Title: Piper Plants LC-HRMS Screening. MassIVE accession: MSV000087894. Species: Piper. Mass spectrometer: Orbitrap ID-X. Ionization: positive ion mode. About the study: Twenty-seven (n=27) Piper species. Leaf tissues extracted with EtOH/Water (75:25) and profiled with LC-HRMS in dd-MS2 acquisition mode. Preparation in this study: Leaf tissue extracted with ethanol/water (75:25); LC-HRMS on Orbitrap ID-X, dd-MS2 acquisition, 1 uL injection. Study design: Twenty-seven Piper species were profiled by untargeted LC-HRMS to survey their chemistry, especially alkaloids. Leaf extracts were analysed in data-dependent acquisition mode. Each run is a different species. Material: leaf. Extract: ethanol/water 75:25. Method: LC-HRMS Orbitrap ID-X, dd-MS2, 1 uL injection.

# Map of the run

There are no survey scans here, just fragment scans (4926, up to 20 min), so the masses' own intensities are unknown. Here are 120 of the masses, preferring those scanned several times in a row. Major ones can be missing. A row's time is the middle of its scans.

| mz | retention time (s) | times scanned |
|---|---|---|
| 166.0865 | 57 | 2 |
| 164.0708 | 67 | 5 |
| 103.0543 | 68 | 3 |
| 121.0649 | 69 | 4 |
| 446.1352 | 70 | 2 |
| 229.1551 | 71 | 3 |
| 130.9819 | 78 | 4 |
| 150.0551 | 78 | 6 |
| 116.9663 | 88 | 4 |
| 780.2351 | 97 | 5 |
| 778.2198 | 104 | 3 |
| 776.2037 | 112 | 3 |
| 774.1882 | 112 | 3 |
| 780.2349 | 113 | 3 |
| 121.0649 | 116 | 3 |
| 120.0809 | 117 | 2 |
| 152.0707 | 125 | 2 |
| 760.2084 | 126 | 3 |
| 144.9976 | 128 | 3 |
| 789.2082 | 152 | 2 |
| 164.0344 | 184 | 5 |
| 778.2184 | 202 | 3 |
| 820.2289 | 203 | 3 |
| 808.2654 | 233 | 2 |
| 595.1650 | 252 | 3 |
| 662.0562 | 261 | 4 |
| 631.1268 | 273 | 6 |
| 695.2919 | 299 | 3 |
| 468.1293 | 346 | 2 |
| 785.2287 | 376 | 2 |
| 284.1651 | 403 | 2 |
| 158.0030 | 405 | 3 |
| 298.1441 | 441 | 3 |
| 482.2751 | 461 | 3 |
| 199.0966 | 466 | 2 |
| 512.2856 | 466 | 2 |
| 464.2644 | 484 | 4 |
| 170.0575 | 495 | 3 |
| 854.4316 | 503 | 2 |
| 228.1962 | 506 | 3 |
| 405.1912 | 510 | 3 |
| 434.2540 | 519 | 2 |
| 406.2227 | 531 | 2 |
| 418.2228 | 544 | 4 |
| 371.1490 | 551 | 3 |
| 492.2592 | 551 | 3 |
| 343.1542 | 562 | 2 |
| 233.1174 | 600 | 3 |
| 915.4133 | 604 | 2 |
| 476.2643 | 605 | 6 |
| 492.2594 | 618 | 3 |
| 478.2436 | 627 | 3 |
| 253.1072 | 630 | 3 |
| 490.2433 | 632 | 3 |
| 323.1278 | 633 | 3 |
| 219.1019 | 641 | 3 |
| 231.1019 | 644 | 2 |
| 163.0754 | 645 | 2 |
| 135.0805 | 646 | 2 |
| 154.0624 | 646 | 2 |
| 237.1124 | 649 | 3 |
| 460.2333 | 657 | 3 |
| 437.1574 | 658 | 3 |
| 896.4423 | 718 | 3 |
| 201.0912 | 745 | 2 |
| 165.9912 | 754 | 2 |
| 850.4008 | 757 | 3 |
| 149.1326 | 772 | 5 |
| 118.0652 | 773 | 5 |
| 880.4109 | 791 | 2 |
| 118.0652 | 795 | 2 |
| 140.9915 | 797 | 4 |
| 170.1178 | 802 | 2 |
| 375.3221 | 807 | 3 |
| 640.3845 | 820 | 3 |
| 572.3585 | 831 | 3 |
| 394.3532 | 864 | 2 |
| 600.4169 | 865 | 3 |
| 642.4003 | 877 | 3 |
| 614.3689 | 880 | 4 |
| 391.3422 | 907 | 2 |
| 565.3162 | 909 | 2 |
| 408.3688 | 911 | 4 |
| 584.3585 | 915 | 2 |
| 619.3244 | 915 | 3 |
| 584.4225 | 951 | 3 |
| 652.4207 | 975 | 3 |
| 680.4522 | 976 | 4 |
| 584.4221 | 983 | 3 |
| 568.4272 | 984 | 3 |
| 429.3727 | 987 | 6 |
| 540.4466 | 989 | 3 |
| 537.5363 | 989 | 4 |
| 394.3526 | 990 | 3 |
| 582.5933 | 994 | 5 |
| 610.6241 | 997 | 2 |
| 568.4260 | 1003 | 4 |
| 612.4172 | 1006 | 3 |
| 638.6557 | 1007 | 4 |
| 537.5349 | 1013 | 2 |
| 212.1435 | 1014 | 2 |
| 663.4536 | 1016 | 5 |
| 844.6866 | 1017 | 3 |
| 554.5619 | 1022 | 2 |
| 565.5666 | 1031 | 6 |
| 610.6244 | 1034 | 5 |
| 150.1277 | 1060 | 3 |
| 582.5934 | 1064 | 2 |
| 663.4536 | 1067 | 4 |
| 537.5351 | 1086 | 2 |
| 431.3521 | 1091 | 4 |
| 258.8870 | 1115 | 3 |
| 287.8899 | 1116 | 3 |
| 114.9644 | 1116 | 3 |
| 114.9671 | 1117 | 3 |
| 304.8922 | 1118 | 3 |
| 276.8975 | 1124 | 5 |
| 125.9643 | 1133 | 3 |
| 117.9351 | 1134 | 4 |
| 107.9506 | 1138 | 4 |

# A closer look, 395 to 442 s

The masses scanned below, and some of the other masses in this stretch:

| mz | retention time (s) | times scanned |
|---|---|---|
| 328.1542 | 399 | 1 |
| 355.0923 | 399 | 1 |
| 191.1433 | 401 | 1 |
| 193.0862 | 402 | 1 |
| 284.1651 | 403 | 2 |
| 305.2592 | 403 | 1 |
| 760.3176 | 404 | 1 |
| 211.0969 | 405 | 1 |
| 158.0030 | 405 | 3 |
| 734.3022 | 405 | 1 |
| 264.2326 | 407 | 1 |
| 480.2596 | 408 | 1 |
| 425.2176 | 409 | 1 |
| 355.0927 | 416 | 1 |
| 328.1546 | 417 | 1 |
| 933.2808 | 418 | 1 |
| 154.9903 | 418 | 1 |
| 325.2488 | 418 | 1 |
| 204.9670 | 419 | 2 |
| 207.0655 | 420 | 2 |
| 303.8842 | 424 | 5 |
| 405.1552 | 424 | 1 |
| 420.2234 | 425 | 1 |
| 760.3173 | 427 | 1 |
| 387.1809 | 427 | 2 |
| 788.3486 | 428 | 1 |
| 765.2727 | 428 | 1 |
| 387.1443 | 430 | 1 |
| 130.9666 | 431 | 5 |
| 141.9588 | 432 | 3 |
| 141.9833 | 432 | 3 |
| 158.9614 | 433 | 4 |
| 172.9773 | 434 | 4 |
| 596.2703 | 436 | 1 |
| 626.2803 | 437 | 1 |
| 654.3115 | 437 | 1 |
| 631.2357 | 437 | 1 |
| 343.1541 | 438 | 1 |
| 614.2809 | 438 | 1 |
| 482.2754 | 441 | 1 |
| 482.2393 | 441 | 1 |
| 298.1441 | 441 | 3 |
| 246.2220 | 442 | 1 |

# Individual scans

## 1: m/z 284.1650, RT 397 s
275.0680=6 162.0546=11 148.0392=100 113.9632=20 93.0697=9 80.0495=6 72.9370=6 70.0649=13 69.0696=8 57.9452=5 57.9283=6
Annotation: Tentative composition C18H22NO2+. Estimated probability 0.53.
Fragment ions: 162.0546 = C9H8NO2+ (C9H14 lost); 148.0392 = C8H6NO2+ (C10H16 lost); 93.0697 = C7H9+ (C11H13NO2 lost); 80.0495 = C5H6N+; 70.0649 = C4H8N+; 69.0696 = C5H9+

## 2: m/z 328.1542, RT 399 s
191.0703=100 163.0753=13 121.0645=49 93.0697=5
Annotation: Ion formula C19H22NO4+; adduct and structure open. Estimated probability 1.00. Likely class: Cinnamic acids and derivatives.
Fragment ions: 191.0703 = C11H11O3+ (C8H11NO lost); 163.0753 = C10H11O2+ (C9H11NO2 lost); 121.0645 = C8H9O+; 93.0697 = C7H9+

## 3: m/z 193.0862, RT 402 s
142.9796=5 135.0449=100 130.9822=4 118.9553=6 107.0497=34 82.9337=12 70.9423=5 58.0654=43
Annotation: Ion formula C11H13O3+; adduct and structure open. This scan alone may not settle the call. Estimated probability 0.98.
Fragment ions: 135.0449 = C8H7O2+ (C3H6O lost); 107.0497 = C7H7O+ (C4H6O2 lost)

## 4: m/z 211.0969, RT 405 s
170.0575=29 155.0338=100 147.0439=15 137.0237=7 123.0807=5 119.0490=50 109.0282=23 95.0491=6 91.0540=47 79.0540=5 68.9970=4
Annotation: Likely formula C11H14O4 ([M+H]+, ion C11H15O4+). Estimated probability 0.98.
Fragment ions: 170.0575 = C8H10O4+•; 155.0338 = C7H7O4+ (C4H8 lost); 147.0439 = C9H7O2+; 137.0237 = C7H5O3+ (C4H10O lost); 123.0807 = C8H11O+ (C3H4O3 lost); 119.0490 = C8H7O+ (C3H8O3 lost); 109.0282 = C6H5O2+ (C5H10O2 lost); 95.0491 = C6H7O+ (C5H8O3 lost); 91.0540 = C7H7+ (C4H8O4 lost); 79.0540 = C6H7+ (C5H8O4 lost); 68.9970 = C3HO2+ (C8H14O2 lost)

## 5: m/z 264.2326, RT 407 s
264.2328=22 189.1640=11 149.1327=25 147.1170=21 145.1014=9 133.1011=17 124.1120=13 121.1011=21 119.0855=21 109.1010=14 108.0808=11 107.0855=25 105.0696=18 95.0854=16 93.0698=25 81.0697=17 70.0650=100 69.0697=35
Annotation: Likely formula C17H29NO ([M+H]+, ion C17H30NO+). Estimated probability 0.74.
Fragment ions: 264.2328 = C17H30NO+ precursor; 189.1640 = C14H21+ (C3H9NO lost); 149.1327 = C11H17+ (C6H13NO lost); 147.1170 = C11H15+ (C6H15NO lost); 145.1014 = C11H13+; 133.1011 = C10H13+ (C7H17NO lost); 124.1120 = C8H14N+ (C9H16O lost); 121.1011 = C9H13+ (C8H17NO lost); 119.0855 = C9H11+ (C8H19NO lost); 109.1010 = C8H13+ (C9H17NO lost); 108.0808 = C7H10N+ (C10H20O lost); 107.0855 = C8H11+ (C9H19NO lost); 105.0696 = C8H9+ (C9H21NO lost); 95.0854 = C7H11+ (C10H19NO lost); 93.0698 = C7H9+ (C10H21NO lost); 81.0697 = C6H9+ (C11H21NO lost); 70.0650 = C4H8N+ (C13H22O lost); 69.0697 = C5H9+ (C12H21NO lost)

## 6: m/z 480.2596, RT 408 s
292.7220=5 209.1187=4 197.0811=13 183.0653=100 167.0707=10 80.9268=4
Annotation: Tentative composition C25H38NO8+. Estimated probability 0.69.
Fragment ions: 197.0811 = C10H13O4+; 183.0653 = C9H11O4+; 167.0707 = C9H11O3+
Chance of each structure for C25H34O8 [M+NH4]+: 12% Norverrucosidinol acetate, COc1cc(=O)oc(C(C)(O)C(OC(C)=O)C(C)=CC(C)=CC2(C)OC(C)C3(C)OC23)c1C; 88% something else

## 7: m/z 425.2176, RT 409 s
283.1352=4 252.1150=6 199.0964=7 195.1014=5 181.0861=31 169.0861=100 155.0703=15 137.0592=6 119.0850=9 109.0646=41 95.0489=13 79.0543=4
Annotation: Small ions: 169.0861 C9H13O3+, 155.0703 C8H11O3+, 119.0850 C9H11+, 109.0646 C7H9O+, 95.0489 C6H7O+.

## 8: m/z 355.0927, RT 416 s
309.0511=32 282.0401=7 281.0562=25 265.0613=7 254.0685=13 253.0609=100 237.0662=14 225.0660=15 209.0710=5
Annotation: Ion C18H15N2O6+; neutral C18H14N2O6, RDBE 13; structure open.
Fragment ions: 309.0511 = C16H9N2O5+ (C2H6O lost); 282.0401 = C15H8NO5+ (C3H7NO lost); 281.0562 = C15H9N2O4+ (C3H6O2 lost); 265.0613 = C15H9N2O3+ (C3H6O3 lost); 254.0685 = C14H10N2O3+•; 253.0609 = C14H9N2O3+ (C4H6O3 lost); 237.0662 = C14H9N2O2+ (C4H6O4 lost); 225.0660 = C13H9N2O2+ (C5H6O4 lost); 209.0710 = C13H9N2O+ (C5H6O5 lost)

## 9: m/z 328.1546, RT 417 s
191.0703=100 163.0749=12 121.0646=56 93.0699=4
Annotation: Ion formula C19H22NO4+; adduct and structure open. Estimated probability 1.00. Likely class: Cinnamic acids and derivatives.
Fragment ions: 191.0703 = C11H11O3+ (C8H11NO lost); 163.0749 = C10H11O2+ (C9H11NO2 lost); 121.0646 = C8H9O+; 93.0699 = C7H9+

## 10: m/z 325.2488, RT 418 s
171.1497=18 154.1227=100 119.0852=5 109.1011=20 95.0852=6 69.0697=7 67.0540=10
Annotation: Likely formula C18H32N2O3 ([M+H]+, ion C18H33N2O3+). Estimated probability 0.86.
Fragment ions: 171.1497 = C9H19N2O+ (C9H14O2 lost); 154.1227 = C9H16NO+ (C9H17NO2 lost); 119.0852 = C9H11+; 109.1011 = C8H13+; 95.0852 = C7H11+; 69.0697 = C5H9+; 67.0540 = C5H7+

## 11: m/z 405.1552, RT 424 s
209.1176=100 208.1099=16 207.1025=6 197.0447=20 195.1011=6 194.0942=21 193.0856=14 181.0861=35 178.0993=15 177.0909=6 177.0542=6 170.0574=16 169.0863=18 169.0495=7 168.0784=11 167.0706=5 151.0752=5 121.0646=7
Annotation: Tentative composition C21H25O8+. Estimated probability 0.79.
Fragment ions: 209.1176 = C12H17O3+ (C9H8O5 lost); 208.1099 = C12H16O3+•; 197.0447 = C9H9O5+; 195.1011 = C11H15O3+; 194.0942 = C11H14O3+•; 193.0856 = C11H13O3+; 181.0861 = C10H13O3+; 178.0993 = C11H14O2+•; 177.0909 = C11H13O2+; 177.0542 = C10H9O3+; 170.0574 = C8H10O4+•; 169.0863 = C9H13O3+; 169.0495 = C8H9O4+; 168.0784 = C9H12O3+•; 167.0706 = C9H11O3+; 151.0752 = C9H11O2+; 121.0646 = C8H9O+

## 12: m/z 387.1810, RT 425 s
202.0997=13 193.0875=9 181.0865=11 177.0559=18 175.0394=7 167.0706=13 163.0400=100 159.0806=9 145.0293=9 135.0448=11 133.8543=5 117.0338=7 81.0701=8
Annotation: Tentative composition C22H27O6+. Another ion of the same compound would help confirm this.

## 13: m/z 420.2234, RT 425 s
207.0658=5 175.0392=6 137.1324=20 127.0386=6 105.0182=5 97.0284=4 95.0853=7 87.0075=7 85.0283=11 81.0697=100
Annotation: Likely formula C19H30O9 ([M+NH4]+, ion C19H34NO9+). Estimated probability 0.95.
Fragment ions: 207.0658 = C11H11O4+; 175.0392 = C10H7O3+; 137.1324 = C10H17+; 127.0386 = C6H7O3+; 105.0182 = C3H5O4+; 97.0284 = C5H5O2+; 95.0853 = C7H11+; 87.0075 = C3H3O3+; 85.0283 = C4H5O2+; 81.0697 = C6H9+
Chance of each structure for C19H30O9 [M+NH4]+: 44% C=CC(C)(CCC=C(C)C)OC1OC(COC(=O)CC(=O)O)C(O)C(O)C1O; 33% CC(C)=CCCC(C)=CCOC1OC(COC(=O)CC(=O)O)C(O)C(O)C1O; 23% something else

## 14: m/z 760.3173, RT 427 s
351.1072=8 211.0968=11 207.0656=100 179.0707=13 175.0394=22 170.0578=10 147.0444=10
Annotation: Tentative composition C38H50NO15+. Another ion of the same compound would help confirm this. Estimated probability 0.72.
Fragment ions: 351.1072 = C17H19O8+; 211.0968 = C11H15O4+; 207.0656 = C11H11O4+; 179.0707 = C10H11O3+; 175.0394 = C10H7O3+; 170.0578 = C8H10O4+•; 147.0444 = C9H7O2+

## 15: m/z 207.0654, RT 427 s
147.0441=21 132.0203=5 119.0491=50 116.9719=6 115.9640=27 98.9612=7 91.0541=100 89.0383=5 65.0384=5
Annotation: Ion formula C11H11O4+; adduct and structure open. Estimated probability 1.00. Likely class: Cinnamic acids and derivatives.
Fragment ions: 147.0441 = C9H7O2+ (C2H4O2 lost); 119.0491 = C8H7O+ (C3H4O3 lost); 91.0541 = C7H7+ (C4H4O4 lost); 89.0383 = C7H5+ (C4H6O4 lost); 65.0384 = C5H5+ (C6H6O4 lost)

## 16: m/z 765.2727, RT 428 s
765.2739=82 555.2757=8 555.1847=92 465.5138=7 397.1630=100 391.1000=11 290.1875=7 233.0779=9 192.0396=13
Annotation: Likely formula C38H46O15 ([M+Na]+, ion C38H46NaO15+). Estimated probability 0.74.
Fragment ions: 765.2739 = C38H46NaO15+ precursor; 391.1000 = C17H20NaO9+; 233.0779 = C11H14NaO4+; 192.0396 = C8H9NaO4+•

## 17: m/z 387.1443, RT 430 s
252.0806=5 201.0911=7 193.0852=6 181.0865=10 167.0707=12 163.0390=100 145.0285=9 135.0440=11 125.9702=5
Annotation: Tentative composition C21H23O7+. Estimated probability 0.73.
Fragment ions: 201.0911 = C13H13O2+ (C8H10O5 lost); 193.0852 = C11H13O3+ (C10H10O4 lost); 181.0865 = C10H13O3+; 167.0707 = C9H11O3+; 163.0390 = C9H7O3+; 145.0285 = C9H5O2+; 135.0440 = C8H7O2+

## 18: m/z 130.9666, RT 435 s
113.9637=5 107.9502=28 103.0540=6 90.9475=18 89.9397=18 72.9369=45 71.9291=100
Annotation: Likely inorganic or metal-containing ion. Estimated probability 0.80.

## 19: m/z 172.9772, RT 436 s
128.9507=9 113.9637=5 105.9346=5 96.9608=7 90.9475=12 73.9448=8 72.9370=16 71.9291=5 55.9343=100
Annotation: Likely inorganic or metal-containing ion. Estimated probability 0.80.

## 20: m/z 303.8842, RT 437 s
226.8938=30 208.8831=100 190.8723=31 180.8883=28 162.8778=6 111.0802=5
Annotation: Likely inorganic or metal-containing ion. Estimated probability 0.80.

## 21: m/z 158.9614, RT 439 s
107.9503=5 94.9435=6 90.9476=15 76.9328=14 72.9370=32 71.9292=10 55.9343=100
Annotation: Likely salt cluster ion. Estimated probability 0.80.

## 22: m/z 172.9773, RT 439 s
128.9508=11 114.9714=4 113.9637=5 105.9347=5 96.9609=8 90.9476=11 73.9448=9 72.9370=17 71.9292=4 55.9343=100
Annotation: Likely inorganic or metal-containing ion. Estimated probability 0.80.

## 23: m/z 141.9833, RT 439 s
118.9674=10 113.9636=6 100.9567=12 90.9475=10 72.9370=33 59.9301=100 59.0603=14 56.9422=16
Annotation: Likely inorganic or metal-containing ion. Estimated probability 0.80.

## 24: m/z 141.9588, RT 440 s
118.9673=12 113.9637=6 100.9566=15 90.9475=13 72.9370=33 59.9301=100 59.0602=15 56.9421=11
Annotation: Likely inorganic or metal-containing ion. Estimated probability 0.80.

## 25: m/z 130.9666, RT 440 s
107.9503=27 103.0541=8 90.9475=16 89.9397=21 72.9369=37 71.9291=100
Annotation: Likely inorganic or metal-containing ion. Estimated probability 0.80.

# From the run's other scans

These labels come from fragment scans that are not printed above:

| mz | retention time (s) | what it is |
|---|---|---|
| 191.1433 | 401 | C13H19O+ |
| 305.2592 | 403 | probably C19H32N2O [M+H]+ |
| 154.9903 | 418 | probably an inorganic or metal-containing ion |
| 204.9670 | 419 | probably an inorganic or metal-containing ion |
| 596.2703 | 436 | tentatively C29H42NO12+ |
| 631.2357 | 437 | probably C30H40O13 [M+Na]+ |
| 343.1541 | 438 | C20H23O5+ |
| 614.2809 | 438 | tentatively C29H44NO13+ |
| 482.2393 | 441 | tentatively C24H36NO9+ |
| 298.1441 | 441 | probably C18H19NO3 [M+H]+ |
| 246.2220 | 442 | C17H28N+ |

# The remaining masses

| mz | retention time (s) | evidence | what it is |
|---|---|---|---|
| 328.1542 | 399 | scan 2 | C19H22NO4+ |
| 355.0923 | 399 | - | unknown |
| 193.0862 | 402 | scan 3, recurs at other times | probably C11H13O3+ (perhaps background, or a peak's tail) |
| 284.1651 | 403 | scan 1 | tentatively C18H22NO2+ |
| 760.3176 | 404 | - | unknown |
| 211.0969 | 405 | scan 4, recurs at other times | probably C11H14O4 [M+H]+ (perhaps background, or a peak's tail) |
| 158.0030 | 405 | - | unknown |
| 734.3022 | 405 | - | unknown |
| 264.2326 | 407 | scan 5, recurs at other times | probably C17H29NO [M+H]+ (perhaps background, or a peak's tail) |
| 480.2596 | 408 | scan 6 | tentatively C25H38NO8+ |
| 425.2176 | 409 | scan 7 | unknown |
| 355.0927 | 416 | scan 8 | C18H15N2O6+ |
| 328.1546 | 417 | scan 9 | C19H22NO4+ |
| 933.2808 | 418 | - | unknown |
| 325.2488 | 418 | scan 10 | probably C18H32N2O3 [M+H]+ |
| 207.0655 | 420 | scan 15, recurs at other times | C11H11O4+ (perhaps background, or a peak's tail) |
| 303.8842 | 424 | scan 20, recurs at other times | probably an inorganic or metal-containing ion (perhaps background, or a peak's tail) |
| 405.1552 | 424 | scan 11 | tentatively C21H25O8+ |
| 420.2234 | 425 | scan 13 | probably C19H30O9 [M+NH4]+ |
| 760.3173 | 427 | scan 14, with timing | probably [M+NH4]+ of the molecule that gives 765.2727 (C38H46O15) |
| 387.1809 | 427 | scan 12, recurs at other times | tentatively C22H27O6+ (perhaps background, or a peak's tail) |
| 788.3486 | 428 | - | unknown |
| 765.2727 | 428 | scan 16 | probably C38H46O15 [M+Na]+ |
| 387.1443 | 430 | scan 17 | tentatively C21H23O7+ |
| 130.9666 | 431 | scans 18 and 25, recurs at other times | probably an inorganic or metal-containing ion (perhaps background, or a peak's tail) |
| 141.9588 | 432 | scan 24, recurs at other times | probably an inorganic or metal-containing ion (perhaps background, or a peak's tail) |
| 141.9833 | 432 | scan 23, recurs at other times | probably an inorganic or metal-containing ion (perhaps background, or a peak's tail) |
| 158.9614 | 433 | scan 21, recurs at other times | probably a salt cluster ion (perhaps background, or a peak's tail) |
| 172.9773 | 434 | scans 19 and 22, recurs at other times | probably an inorganic or metal-containing ion (perhaps background, or a peak's tail) |
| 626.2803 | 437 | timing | probably [M+NH4]+ of the molecule that gives 631.2357 (C30H40O13) |
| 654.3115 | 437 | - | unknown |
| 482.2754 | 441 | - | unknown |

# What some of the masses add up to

- At 428 s, 2 masses probably come from one molecule, C38H46O15: 765.2727 [M+Na]+ and 760.3173 [M+NH4]+.
- At 437 s, 2 masses probably come from one molecule, C30H40O13: 631.2357 [M+Na]+ and 626.2803 [M+NH4]+.